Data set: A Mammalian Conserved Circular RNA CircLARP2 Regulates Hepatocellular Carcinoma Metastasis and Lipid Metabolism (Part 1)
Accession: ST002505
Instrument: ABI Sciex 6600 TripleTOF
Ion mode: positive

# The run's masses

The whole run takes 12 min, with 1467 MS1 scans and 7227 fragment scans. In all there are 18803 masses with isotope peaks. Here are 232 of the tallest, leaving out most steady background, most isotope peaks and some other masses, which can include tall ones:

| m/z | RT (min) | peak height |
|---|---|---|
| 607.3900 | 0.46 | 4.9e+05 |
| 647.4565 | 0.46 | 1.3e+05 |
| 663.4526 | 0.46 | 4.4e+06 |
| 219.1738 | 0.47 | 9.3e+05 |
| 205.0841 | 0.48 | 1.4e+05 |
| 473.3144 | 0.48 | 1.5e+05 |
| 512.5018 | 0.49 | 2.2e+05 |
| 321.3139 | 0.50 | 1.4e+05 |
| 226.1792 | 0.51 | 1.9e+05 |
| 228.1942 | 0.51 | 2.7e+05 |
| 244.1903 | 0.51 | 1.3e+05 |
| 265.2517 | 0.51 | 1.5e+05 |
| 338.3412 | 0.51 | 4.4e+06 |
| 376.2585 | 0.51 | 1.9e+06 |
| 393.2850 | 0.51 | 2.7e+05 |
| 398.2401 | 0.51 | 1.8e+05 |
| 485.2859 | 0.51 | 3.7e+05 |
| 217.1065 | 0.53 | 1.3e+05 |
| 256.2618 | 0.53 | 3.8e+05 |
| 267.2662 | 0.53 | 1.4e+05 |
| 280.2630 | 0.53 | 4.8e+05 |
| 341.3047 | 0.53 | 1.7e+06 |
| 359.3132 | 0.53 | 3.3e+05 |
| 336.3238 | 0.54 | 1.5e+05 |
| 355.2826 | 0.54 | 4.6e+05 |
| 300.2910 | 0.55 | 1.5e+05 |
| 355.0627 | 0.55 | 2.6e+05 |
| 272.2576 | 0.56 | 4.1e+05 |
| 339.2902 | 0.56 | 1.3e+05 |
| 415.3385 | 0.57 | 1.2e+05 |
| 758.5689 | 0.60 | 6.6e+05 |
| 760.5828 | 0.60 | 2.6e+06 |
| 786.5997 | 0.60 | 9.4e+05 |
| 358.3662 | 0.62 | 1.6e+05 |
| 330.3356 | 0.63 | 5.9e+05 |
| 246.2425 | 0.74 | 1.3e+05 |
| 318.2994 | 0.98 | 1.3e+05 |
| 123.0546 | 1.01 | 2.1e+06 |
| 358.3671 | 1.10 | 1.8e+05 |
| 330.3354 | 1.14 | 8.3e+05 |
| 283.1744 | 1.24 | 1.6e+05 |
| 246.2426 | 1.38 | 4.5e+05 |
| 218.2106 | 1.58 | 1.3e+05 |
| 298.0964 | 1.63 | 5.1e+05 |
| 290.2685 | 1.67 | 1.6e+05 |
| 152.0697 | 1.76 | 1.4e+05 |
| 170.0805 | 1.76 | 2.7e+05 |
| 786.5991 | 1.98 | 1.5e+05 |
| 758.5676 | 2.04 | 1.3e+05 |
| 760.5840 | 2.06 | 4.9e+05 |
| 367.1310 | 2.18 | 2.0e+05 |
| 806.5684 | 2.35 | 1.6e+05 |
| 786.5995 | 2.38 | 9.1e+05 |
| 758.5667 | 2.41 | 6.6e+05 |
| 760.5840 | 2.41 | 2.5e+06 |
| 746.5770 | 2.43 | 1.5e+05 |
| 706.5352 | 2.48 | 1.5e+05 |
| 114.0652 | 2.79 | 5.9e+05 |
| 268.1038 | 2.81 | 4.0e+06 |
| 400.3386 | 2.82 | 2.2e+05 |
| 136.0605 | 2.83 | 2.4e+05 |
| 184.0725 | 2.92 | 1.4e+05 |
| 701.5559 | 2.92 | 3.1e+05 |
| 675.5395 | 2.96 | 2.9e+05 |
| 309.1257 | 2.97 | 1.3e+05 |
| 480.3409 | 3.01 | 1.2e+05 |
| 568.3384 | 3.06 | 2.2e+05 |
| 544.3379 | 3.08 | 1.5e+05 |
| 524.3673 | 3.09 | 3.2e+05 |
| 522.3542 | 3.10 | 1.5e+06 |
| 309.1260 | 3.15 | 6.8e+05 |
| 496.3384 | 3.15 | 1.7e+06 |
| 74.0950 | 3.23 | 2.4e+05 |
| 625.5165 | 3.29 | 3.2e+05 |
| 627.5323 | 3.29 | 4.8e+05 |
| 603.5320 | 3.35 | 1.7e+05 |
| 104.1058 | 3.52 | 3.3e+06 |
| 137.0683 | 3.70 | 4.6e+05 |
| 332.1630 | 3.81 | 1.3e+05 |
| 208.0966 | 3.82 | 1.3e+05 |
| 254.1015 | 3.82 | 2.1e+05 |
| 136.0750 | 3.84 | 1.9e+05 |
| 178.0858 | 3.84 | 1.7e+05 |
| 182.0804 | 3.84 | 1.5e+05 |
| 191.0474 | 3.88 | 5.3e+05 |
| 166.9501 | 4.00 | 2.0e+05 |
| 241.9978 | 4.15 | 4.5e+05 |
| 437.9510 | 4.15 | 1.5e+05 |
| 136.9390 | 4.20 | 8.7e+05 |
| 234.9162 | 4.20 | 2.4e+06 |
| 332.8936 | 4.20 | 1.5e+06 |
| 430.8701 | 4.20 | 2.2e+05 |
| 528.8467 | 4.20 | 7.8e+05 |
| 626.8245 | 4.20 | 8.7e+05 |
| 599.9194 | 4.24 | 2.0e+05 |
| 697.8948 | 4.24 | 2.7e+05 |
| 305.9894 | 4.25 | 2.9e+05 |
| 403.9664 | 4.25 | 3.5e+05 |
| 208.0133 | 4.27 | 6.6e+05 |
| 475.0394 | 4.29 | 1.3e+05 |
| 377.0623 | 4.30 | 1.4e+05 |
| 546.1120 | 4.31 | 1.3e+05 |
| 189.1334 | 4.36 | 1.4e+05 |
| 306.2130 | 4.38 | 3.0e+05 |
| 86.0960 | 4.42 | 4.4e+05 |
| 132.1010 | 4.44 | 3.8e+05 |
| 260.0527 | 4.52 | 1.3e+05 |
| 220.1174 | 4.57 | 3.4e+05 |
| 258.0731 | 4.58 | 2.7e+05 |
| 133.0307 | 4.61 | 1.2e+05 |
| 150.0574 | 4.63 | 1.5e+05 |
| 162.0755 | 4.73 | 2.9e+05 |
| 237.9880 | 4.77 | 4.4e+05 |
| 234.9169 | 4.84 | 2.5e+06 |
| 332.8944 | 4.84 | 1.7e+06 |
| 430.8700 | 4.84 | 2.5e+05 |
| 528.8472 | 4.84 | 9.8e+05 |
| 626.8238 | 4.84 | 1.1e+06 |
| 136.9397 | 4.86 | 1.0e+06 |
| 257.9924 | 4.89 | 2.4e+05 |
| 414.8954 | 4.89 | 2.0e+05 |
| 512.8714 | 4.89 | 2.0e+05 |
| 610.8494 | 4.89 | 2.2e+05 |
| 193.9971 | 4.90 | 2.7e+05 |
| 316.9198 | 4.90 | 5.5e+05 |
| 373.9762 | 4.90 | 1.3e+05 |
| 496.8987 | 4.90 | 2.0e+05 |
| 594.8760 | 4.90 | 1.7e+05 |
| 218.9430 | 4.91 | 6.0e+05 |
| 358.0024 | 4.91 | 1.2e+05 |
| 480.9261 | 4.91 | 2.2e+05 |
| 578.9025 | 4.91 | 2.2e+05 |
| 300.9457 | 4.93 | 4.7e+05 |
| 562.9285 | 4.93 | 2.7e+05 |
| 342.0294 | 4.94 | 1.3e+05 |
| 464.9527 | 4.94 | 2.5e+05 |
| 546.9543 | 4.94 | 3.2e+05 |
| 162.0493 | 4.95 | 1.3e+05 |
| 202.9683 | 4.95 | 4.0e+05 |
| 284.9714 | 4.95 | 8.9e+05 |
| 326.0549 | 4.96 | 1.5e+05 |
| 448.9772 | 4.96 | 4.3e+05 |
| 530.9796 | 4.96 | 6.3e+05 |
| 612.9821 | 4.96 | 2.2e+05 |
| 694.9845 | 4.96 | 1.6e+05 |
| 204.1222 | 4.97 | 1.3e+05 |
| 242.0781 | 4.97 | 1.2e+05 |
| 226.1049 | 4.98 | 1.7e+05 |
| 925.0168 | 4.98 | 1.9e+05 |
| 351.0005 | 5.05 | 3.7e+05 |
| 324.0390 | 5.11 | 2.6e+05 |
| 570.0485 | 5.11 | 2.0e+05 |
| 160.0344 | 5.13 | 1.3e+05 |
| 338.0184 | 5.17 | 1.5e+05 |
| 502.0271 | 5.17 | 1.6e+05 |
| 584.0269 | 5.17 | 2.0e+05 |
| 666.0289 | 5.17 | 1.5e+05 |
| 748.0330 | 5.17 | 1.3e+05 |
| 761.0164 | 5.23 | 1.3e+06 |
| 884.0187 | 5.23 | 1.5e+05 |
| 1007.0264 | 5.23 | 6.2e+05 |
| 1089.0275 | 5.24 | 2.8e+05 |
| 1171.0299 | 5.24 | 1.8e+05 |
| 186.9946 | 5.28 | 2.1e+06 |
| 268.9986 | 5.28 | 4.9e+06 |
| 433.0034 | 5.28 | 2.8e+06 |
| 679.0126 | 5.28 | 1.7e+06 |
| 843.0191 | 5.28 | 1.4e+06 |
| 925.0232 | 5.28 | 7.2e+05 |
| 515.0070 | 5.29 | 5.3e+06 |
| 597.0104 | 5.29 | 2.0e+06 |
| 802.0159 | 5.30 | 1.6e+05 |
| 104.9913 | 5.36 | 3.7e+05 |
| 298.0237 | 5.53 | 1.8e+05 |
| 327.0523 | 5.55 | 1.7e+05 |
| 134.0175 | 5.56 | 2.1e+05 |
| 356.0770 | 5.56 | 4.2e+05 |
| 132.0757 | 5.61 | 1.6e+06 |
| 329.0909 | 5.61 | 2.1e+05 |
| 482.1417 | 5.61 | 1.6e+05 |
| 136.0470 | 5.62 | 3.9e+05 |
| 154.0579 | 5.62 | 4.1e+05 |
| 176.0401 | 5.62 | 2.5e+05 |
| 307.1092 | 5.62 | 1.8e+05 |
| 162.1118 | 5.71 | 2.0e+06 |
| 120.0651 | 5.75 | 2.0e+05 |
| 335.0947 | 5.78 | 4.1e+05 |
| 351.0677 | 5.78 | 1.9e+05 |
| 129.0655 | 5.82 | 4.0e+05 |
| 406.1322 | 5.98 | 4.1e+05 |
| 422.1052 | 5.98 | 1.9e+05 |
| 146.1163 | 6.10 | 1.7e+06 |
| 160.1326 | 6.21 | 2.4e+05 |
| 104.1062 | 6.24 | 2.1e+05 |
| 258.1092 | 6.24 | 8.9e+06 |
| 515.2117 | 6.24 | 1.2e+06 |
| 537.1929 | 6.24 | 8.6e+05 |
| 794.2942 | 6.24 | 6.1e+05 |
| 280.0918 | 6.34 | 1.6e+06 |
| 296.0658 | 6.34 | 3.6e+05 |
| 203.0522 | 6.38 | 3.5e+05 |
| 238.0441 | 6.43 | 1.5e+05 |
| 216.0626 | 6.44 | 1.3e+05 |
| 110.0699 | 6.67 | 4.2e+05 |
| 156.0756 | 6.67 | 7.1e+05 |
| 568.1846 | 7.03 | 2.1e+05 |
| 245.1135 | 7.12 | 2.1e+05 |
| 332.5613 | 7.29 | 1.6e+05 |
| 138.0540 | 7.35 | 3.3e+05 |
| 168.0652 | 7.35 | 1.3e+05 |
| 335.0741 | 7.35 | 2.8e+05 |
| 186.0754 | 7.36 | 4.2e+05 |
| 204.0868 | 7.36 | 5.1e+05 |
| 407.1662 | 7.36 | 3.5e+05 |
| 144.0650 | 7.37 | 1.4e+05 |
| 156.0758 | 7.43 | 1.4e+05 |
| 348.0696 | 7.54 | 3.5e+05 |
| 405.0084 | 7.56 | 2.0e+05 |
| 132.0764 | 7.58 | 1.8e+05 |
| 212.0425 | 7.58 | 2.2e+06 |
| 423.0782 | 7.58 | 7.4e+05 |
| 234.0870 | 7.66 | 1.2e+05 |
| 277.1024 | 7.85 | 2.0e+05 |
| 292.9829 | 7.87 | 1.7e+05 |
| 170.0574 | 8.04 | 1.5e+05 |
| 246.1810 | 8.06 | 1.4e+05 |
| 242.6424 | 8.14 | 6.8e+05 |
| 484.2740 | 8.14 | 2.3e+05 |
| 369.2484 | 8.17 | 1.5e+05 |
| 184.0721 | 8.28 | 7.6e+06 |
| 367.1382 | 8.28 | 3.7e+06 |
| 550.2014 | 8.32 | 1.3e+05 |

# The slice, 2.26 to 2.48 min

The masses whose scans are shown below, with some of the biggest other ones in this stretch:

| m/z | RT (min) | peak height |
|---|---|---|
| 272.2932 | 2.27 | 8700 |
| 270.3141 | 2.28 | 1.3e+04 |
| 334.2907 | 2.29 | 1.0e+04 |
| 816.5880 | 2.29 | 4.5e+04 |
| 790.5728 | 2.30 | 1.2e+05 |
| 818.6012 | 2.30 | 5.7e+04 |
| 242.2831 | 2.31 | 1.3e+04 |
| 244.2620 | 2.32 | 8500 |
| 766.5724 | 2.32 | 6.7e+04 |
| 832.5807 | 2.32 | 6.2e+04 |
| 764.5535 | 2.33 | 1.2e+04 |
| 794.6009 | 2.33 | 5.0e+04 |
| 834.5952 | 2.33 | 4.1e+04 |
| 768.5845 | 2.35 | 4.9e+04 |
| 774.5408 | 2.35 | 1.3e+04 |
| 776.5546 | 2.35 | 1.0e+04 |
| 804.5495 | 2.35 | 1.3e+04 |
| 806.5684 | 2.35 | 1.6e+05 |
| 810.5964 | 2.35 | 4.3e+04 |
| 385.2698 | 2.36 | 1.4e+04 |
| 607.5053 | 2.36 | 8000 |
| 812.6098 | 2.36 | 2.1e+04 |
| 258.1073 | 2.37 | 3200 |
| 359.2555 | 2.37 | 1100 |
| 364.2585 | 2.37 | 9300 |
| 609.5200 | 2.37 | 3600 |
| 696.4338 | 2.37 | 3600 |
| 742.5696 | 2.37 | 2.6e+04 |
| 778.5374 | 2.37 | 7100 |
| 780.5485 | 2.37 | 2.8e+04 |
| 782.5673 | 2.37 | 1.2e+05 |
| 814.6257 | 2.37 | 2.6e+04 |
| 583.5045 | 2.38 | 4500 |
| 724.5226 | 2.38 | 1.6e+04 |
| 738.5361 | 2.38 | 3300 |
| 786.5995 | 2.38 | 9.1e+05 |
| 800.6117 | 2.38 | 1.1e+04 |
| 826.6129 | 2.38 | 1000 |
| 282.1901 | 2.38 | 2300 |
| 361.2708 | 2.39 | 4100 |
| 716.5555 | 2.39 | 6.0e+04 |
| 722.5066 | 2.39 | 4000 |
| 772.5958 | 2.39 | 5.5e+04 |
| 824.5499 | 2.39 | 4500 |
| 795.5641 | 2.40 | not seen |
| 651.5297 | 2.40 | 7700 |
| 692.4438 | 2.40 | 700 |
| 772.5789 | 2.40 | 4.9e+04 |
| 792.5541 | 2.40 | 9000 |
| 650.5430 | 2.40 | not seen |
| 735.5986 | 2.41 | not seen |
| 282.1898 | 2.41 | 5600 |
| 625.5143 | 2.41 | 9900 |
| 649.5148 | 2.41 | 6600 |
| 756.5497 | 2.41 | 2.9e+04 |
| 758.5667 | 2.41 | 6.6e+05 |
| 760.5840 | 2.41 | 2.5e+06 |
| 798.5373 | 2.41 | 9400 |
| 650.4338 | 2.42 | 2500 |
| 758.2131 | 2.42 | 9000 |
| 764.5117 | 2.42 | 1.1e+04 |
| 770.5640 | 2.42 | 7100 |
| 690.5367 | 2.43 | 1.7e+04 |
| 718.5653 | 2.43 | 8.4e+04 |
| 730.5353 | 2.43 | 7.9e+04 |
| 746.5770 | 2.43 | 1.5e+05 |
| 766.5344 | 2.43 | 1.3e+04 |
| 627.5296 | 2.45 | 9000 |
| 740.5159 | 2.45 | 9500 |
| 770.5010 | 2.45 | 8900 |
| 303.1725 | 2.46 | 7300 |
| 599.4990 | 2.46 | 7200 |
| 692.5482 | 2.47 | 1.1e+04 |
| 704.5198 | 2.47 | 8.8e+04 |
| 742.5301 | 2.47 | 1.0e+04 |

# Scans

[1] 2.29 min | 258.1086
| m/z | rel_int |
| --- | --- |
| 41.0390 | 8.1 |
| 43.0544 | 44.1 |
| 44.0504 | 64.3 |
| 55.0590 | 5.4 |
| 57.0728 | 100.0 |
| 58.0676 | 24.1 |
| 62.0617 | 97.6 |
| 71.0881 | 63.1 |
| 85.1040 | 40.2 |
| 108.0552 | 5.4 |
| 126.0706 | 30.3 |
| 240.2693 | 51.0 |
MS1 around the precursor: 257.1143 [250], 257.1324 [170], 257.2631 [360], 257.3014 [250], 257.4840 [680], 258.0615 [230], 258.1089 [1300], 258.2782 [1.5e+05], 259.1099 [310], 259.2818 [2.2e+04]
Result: By mass alone: 44.0504 C2H6N+, 43.0544 C3H7+, 41.0390 C3H5+. The spectrum may be mixed.

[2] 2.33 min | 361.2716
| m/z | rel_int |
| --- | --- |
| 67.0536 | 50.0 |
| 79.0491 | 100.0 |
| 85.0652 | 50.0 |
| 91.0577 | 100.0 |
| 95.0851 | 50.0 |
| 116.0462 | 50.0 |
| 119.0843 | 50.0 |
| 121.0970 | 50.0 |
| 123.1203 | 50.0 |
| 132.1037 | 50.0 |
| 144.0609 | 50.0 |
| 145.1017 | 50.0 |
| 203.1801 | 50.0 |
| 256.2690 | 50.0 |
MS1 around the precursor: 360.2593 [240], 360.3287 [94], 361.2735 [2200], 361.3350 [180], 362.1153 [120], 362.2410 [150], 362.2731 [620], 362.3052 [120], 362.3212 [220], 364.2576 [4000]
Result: Ion formula probably C23H37O3+. This scan alone may not settle the call. Much of the strong signal is not assigned to this ion.

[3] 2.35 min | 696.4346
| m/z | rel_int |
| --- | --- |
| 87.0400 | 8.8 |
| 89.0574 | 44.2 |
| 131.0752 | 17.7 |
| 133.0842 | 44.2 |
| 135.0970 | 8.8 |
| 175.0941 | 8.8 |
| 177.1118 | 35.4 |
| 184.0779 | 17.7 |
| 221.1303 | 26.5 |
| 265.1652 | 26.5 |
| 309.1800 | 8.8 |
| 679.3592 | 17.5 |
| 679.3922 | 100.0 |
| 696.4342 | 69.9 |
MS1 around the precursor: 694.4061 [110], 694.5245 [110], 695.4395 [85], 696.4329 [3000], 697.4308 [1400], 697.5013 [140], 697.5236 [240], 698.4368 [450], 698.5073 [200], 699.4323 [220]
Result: Ion formula probably C30H66NO16+. This scan alone may not settle the call.

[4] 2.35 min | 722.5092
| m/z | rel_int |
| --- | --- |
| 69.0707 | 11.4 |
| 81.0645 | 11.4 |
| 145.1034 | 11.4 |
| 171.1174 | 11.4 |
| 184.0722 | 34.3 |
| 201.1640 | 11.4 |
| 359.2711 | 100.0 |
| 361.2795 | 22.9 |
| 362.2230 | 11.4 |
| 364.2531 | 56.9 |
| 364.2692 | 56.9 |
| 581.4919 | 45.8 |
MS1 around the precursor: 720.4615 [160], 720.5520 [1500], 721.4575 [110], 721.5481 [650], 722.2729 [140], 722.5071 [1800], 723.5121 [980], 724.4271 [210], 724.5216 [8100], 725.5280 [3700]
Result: Ion formula probably C41H73NO7P+. Class: Glycerophospholipids.
Assigned peaks: 69.0707 C5H9+ | 171.1174 C13H15+ | 184.0722 C5H15NO4P+ | 201.1640 C15H21+ | 581.4919 C39H65O3+

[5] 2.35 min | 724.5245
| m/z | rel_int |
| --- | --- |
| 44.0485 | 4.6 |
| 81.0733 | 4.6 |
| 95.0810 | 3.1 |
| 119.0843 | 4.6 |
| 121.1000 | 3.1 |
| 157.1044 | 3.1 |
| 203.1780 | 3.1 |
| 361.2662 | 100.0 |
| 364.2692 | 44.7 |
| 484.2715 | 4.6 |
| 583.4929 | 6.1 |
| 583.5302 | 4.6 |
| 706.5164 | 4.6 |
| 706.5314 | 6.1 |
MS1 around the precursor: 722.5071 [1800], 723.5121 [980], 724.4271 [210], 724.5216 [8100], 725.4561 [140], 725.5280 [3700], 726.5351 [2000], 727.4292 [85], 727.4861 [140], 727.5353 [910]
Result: Ion formula C41H75NO7P+; adduct and structure open. Class: Glycerophospholipids.
Assigned peaks: 44.0485 C2H6N+ | 119.0843 C9H11+ | 706.5164 C41H73NO6P+

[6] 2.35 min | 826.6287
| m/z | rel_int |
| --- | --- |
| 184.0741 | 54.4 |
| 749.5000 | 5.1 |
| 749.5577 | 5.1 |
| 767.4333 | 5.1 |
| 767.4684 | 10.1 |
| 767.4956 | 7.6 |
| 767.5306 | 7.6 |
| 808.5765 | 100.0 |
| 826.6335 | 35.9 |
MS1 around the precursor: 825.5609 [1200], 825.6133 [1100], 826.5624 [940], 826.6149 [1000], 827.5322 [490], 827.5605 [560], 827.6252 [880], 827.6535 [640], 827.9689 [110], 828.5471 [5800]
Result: Level 4: C47H89NO8P+.

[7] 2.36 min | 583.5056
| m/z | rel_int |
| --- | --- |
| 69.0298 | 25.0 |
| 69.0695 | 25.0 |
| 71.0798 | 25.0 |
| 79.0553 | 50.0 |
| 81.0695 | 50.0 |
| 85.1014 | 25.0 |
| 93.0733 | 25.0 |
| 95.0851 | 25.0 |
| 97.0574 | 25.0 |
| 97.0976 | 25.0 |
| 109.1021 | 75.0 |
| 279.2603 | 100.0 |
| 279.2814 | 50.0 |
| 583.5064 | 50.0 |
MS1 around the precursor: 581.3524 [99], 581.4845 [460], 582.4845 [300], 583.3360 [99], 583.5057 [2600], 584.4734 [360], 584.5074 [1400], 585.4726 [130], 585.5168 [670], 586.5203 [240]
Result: By mass alone: 109.1021 C8H13+, 95.0851 C7H11+, 85.1014 C6H13+, 81.0695 C6H9+, 79.0553 C6H7+, 69.0695 C5H9+.

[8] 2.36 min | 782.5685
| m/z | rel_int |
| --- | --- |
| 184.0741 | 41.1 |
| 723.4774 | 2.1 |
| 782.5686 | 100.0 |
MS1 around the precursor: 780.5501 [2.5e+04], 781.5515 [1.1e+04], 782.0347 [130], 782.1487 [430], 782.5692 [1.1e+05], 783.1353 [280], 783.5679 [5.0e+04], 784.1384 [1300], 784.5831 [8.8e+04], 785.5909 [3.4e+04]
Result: Ion formula C42H82NNaO8P+; adduct and structure open. Class: Glycerophospholipids.

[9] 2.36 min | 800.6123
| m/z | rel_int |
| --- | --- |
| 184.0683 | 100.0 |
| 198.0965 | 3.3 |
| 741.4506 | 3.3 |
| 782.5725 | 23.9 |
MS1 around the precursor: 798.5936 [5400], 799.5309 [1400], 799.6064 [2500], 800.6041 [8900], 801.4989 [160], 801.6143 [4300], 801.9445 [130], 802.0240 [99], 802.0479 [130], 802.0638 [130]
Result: Ion formula C45H87NO8P+; adduct and structure open. This scan alone may not settle the call.

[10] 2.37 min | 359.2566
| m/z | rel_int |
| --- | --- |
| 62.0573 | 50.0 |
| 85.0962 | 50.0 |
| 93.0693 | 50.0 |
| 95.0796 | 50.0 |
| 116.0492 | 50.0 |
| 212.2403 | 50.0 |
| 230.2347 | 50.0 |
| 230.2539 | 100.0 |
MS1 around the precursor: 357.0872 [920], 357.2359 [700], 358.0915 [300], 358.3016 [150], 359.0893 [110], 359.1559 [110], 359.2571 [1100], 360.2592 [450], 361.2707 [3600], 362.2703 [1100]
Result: Ion formula C23H35O3+; adduct and structure open. May be an in-source fragment. Much of the strong signal is not assigned to this ion.

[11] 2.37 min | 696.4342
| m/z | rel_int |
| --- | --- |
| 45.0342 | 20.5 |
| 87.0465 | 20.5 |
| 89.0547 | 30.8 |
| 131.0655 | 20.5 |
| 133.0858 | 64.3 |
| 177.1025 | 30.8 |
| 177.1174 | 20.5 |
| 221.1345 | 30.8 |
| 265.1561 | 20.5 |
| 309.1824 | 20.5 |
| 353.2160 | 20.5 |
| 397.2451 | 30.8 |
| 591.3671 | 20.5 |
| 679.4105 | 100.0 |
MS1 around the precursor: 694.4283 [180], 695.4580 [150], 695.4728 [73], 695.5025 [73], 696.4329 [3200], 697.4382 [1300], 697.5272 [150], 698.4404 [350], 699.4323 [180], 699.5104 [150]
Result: Ion formula probably C30H66NO16+. This scan alone may not settle the call.

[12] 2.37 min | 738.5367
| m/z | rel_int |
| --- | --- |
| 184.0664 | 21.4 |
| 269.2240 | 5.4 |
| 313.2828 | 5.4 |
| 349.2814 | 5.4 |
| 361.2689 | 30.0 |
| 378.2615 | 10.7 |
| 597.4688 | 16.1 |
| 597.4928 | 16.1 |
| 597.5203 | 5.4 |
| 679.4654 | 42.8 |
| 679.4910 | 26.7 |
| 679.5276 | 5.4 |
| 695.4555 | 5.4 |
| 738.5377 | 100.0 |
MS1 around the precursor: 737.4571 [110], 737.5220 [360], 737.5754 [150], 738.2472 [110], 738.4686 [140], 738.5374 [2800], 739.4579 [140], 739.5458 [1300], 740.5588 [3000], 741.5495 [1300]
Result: Precursor loses C3H9N to 679.4654, C2H8NO4P to 597.5203.

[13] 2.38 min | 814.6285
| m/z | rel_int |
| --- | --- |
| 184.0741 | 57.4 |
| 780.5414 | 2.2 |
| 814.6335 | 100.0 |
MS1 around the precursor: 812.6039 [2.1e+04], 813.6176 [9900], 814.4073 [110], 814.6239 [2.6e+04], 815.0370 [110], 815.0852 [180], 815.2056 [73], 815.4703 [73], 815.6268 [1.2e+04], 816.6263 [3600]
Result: [M+H]+ of PC 38:2, C46H88NO8P (rule-based lipid annotation).

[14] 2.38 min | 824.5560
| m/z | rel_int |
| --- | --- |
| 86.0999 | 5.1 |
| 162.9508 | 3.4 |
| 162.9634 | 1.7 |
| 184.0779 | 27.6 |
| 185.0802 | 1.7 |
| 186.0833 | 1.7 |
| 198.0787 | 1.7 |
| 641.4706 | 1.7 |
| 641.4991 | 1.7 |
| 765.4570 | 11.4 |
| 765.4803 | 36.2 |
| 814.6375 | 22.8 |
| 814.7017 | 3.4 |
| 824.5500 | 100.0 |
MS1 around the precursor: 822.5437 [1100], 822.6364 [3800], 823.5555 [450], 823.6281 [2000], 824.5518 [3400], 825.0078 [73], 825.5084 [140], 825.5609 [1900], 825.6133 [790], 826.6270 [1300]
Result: Probably PC 36:2, C44H84NO8P, as [M+K]+. Another ion of the same compound would help confirm this.
Assigned peaks: 765.4803 C41H75KO8P+ | 824.5500 precursor

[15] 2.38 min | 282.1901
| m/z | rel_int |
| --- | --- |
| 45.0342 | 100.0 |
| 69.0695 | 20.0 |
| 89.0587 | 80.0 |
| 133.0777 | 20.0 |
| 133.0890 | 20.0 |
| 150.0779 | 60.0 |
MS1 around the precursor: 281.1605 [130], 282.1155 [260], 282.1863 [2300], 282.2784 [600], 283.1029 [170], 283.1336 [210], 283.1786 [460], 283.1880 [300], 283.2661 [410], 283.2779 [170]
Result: Ion formula probably C12H28NO6+. This scan alone may not settle the call.
Ranked candidates for C12H24O6 [M+NH4]+: 30% 18-Crown-6, C1COCCOCCOCCOCCOCCO1 | 70% not listed
Assigned peaks: 45.0342 C2H5O+ | 69.0695 C5H9+ | 89.0587 C4H9O2+

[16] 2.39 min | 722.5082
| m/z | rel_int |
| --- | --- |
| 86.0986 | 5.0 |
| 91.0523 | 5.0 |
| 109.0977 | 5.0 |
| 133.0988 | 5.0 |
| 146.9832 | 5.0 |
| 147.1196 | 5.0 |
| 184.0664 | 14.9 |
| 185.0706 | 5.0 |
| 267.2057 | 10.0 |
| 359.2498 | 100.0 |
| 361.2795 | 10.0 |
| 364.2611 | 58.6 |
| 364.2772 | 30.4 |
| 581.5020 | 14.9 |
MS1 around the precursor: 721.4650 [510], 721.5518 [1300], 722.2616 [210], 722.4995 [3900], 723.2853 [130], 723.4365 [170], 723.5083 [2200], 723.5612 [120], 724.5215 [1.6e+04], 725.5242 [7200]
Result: Probably PE O-34:3, C39H74NO7P, as [M+Na]+. Another ion of the same compound would help confirm this.
Assigned peaks: 146.9832 C4H4O4P+

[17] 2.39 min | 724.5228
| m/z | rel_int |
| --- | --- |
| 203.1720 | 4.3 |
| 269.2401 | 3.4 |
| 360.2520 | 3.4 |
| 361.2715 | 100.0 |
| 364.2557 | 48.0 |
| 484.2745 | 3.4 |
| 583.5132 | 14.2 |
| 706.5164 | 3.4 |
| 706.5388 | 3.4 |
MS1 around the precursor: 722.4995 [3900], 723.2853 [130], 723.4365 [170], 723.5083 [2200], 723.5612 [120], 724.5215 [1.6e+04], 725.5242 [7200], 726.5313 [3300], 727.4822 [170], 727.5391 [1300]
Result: Ion formula C41H75NO7P+; adduct and structure open. Class: Glycerophospholipids.
Assigned peaks: 361.2715 C23H37O3+

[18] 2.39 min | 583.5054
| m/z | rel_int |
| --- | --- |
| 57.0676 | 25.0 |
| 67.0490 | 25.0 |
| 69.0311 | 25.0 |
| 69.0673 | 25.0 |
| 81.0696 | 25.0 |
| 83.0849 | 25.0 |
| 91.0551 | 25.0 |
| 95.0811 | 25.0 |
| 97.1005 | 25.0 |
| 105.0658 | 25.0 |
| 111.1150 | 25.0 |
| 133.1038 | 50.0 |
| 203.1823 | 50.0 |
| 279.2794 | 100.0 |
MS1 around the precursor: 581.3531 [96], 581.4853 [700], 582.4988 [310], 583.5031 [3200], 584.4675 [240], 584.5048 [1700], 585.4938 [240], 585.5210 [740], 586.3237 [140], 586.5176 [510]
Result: By mass alone: 97.1005 C7H13+, 91.0551 C7H7+, 83.0849 C6H11+, 81.0696 C6H9+.

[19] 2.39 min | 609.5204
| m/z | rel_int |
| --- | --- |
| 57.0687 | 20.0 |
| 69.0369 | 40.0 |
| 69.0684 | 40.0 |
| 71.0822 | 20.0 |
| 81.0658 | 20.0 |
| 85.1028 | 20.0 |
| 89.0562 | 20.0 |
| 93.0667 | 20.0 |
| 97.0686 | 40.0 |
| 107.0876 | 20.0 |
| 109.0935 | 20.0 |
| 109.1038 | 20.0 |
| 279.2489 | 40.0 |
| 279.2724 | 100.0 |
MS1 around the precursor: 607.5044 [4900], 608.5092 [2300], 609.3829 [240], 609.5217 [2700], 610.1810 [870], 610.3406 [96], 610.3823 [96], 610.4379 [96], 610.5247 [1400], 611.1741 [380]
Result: By mass alone: 69.0684 C5H9+, 57.0687 C4H9+.

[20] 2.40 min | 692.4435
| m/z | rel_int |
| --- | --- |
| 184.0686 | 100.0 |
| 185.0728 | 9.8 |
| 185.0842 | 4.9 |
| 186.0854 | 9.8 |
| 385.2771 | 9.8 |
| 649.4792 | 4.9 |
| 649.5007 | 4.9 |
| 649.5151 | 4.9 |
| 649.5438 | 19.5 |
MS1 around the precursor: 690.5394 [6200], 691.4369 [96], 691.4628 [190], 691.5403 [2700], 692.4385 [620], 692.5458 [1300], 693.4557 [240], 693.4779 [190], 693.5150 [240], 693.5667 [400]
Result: Ion formula probably C35H67NO10P+. This scan alone may not settle the call. Much of the strong signal is not assigned to this ion. The spectrum may be mixed.

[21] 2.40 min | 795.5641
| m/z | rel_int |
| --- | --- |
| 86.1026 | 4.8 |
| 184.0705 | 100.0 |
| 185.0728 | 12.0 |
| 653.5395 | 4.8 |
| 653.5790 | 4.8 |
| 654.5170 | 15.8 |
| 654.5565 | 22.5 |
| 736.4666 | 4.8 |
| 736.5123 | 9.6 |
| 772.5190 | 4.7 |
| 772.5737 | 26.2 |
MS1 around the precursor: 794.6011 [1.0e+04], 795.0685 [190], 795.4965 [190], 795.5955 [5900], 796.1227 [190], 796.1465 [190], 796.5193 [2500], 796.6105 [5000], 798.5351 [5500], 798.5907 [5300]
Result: Ion formula probably C44H80N2O8P+.

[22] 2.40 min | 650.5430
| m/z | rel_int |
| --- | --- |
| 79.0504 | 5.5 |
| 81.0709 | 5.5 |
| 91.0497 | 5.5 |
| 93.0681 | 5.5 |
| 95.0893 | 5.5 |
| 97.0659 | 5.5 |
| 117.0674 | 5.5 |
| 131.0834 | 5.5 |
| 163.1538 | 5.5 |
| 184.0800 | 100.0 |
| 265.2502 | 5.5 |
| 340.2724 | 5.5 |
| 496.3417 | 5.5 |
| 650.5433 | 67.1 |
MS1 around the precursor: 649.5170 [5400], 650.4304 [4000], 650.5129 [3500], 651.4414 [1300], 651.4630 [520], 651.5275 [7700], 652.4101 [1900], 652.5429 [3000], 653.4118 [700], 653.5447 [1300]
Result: By mass alone: 163.1538 C6H19N4O+, 97.0659 C6H9O+, 81.0709 C6H9+.

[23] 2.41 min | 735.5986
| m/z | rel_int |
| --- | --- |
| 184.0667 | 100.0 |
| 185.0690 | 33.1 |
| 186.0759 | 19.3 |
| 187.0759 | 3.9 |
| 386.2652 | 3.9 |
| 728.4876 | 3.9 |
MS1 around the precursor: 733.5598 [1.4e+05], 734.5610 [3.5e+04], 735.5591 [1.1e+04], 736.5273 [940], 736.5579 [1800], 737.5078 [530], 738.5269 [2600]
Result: Ion formula probably C40H84N2O7P+. Another ion of the same compound would help confirm this.

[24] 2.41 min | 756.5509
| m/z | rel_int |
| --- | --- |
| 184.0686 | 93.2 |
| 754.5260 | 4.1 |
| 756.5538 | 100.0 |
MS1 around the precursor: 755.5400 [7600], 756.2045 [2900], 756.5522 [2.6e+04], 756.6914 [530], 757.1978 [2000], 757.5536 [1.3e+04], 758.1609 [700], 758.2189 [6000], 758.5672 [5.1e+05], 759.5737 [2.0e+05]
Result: Ion formula C42H79NO8P+; adduct and structure open. This scan alone may not settle the call.

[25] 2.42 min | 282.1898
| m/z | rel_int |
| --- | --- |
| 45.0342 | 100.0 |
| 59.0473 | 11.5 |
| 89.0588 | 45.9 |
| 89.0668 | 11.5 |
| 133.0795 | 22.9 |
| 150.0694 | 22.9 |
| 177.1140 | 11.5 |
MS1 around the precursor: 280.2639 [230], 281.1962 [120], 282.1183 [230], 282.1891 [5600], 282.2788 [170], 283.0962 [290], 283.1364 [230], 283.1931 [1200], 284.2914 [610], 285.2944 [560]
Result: Ion formula probably C12H28NO6+. This scan alone may not settle the call.
Ranked candidates for C12H24O6 [M+NH4]+: 30% 18-Crown-6, C1COCCOCCOCCOCCOCCO1 | 70% not listed
Assigned peaks: 45.0342 C2H5O+ | 89.0588 C4H9O2+

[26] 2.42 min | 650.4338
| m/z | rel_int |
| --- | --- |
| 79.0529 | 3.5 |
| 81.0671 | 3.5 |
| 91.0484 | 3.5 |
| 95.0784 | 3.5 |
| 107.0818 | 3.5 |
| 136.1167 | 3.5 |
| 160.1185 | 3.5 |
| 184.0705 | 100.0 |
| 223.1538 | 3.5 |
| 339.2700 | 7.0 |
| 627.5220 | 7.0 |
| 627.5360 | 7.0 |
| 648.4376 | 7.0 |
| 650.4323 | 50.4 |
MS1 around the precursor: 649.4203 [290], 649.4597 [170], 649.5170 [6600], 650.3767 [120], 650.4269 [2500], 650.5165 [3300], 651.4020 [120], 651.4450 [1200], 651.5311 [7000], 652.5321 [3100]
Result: Ion formula probably C33H65NO9P+. This scan alone may not settle the call.

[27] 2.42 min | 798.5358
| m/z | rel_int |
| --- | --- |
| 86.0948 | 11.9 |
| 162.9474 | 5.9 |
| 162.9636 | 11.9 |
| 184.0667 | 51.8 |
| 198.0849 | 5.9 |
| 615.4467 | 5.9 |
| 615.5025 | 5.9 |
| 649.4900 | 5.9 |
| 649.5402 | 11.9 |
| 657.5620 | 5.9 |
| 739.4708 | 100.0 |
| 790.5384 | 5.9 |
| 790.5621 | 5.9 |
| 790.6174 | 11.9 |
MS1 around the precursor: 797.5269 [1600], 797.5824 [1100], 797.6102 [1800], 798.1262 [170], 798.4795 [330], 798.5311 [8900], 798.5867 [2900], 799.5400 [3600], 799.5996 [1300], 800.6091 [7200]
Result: Probably PC 34:1, C42H82NO8P, as [M+K]+. This scan alone may not settle the call.
Assigned peaks: 739.4708 C39H73KO8P+

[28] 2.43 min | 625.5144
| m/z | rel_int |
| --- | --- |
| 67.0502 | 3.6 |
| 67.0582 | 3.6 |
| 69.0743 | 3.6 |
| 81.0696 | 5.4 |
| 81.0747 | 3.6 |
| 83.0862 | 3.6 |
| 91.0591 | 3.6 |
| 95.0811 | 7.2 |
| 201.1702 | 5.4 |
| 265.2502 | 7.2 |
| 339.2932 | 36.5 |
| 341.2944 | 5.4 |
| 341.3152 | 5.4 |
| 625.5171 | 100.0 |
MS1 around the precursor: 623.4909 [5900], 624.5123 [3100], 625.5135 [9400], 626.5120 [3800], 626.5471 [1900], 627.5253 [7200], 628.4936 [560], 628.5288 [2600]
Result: Ion formula probably C39H70NaO4+. Another ion of the same compound would help confirm this.

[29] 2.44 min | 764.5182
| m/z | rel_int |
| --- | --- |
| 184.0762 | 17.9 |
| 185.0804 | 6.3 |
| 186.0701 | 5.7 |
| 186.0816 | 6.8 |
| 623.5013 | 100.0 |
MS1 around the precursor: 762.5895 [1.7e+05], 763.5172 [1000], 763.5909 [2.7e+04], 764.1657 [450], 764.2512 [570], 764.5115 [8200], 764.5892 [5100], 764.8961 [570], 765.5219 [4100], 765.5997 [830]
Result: Ion formula C43H75NO8P+; adduct and structure open. Class: Glycerophospholipids.
Assigned peaks: 184.0762 C12H10NO+ | 623.5013 C41H67O4+

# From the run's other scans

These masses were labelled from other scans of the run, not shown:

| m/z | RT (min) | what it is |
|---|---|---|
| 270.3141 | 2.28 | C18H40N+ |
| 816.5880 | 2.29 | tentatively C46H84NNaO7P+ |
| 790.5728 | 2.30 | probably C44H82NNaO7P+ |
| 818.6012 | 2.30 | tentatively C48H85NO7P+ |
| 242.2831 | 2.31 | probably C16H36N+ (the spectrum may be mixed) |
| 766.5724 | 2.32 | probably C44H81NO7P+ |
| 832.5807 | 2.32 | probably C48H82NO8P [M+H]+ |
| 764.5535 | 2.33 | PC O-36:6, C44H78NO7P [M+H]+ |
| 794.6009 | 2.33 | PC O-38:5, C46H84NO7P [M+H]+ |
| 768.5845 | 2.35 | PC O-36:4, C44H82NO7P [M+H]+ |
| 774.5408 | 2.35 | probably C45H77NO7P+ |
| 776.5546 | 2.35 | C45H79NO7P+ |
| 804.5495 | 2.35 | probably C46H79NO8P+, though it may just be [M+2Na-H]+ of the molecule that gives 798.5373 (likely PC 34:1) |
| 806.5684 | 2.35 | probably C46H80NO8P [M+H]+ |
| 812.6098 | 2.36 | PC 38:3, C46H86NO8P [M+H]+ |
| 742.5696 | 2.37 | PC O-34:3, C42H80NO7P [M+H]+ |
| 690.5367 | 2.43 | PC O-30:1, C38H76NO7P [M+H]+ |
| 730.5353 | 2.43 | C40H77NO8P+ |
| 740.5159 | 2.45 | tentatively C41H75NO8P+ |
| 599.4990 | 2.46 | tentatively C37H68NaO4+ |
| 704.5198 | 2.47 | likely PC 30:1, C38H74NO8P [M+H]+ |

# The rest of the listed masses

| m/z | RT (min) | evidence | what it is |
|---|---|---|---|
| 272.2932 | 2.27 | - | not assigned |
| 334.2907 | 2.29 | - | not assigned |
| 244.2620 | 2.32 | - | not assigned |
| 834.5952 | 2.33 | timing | probably [M+Na]+ of the molecule that gives 812.6098 (PC 38:3) |
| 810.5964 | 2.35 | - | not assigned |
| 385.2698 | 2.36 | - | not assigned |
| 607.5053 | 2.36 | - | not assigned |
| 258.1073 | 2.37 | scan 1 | not assigned |
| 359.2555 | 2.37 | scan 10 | probably C23H35O3+ (the spectrum may be mixed) |
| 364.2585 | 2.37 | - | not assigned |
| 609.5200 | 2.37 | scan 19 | not assigned |
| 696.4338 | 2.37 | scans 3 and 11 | tentatively C30H66NO16+ |
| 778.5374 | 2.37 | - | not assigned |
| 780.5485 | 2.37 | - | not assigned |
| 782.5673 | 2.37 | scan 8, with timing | probably [M+Na]+ of the molecule that gives 798.5373 (likely PC 34:1) |
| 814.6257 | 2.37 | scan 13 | PC 38:2, C46H88NO8P [M+H]+ |
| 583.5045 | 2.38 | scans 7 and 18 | not assigned |
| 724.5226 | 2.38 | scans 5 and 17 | C41H75NO7P+ |
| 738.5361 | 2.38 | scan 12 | not assigned |
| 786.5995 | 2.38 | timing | probably [M+H]+ of the molecule that gives 824.5499 (likely PC 36:2) |
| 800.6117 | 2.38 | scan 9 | probably C45H87NO8P+ |
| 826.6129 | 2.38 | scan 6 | C47H89NO8P+ |
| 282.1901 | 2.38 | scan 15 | tentatively C12H28NO6+ |
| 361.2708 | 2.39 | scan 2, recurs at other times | tentatively C23H37O3+ (the spectrum may be mixed) (perhaps background, or a peak's tail) |
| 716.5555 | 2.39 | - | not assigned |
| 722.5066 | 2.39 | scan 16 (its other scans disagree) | likely PE O-34:3, C39H74NO7P [M+Na]+ |
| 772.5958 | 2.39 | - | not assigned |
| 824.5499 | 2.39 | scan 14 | likely PC 36:2, C44H84NO8P [M+K]+ |
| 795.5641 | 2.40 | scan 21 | tentatively C44H80N2O8P+ (not in the survey scan, so doubtful) |
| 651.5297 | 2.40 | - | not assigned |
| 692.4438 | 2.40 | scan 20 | tentatively C35H67NO10P+ (the spectrum may be mixed) |
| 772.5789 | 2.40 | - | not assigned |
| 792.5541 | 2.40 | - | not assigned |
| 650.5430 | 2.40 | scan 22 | not assigned |
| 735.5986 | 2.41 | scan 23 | tentatively C40H84N2O7P+ (not in the survey scan, so doubtful) |
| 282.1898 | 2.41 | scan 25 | tentatively C12H28NO6+ |
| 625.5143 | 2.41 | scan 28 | tentatively C39H70NaO4+ |
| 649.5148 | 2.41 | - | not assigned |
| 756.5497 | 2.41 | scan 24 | probably C42H79NO8P+ |
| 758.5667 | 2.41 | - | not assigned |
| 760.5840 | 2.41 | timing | probably [M+H]+ of the molecule that gives 798.5373 (likely PC 34:1) |
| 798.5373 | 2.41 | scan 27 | likely PC 34:1, C42H82NO8P [M+K]+ |
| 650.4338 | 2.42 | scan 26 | tentatively C33H65NO9P+ |
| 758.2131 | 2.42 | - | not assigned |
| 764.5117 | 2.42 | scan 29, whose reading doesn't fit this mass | not assigned |
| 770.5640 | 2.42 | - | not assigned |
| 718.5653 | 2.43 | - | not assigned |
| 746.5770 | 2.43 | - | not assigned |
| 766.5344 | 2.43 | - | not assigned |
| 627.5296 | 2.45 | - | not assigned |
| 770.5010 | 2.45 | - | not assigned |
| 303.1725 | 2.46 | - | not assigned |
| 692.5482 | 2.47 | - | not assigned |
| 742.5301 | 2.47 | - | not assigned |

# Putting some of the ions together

- At 2.36 min, 2 masses probably come from one molecule, PC 38:3 (C46H86NO8P): 812.6098 [M+H]+ and 834.5952 [M+Na]+.
- At 2.39 min, 2 masses probably come from one molecule, likely PC 36:2 (C44H84NO8P): 824.5499 [M+K]+ and 786.5995 [M+H]+.
- At 2.41 min, 3 masses probably come from one molecule, likely PC 34:1 (C42H82NO8P): 798.5373 [M+K]+, 760.5840 [M+H]+ and 782.5673 [M+Na]+.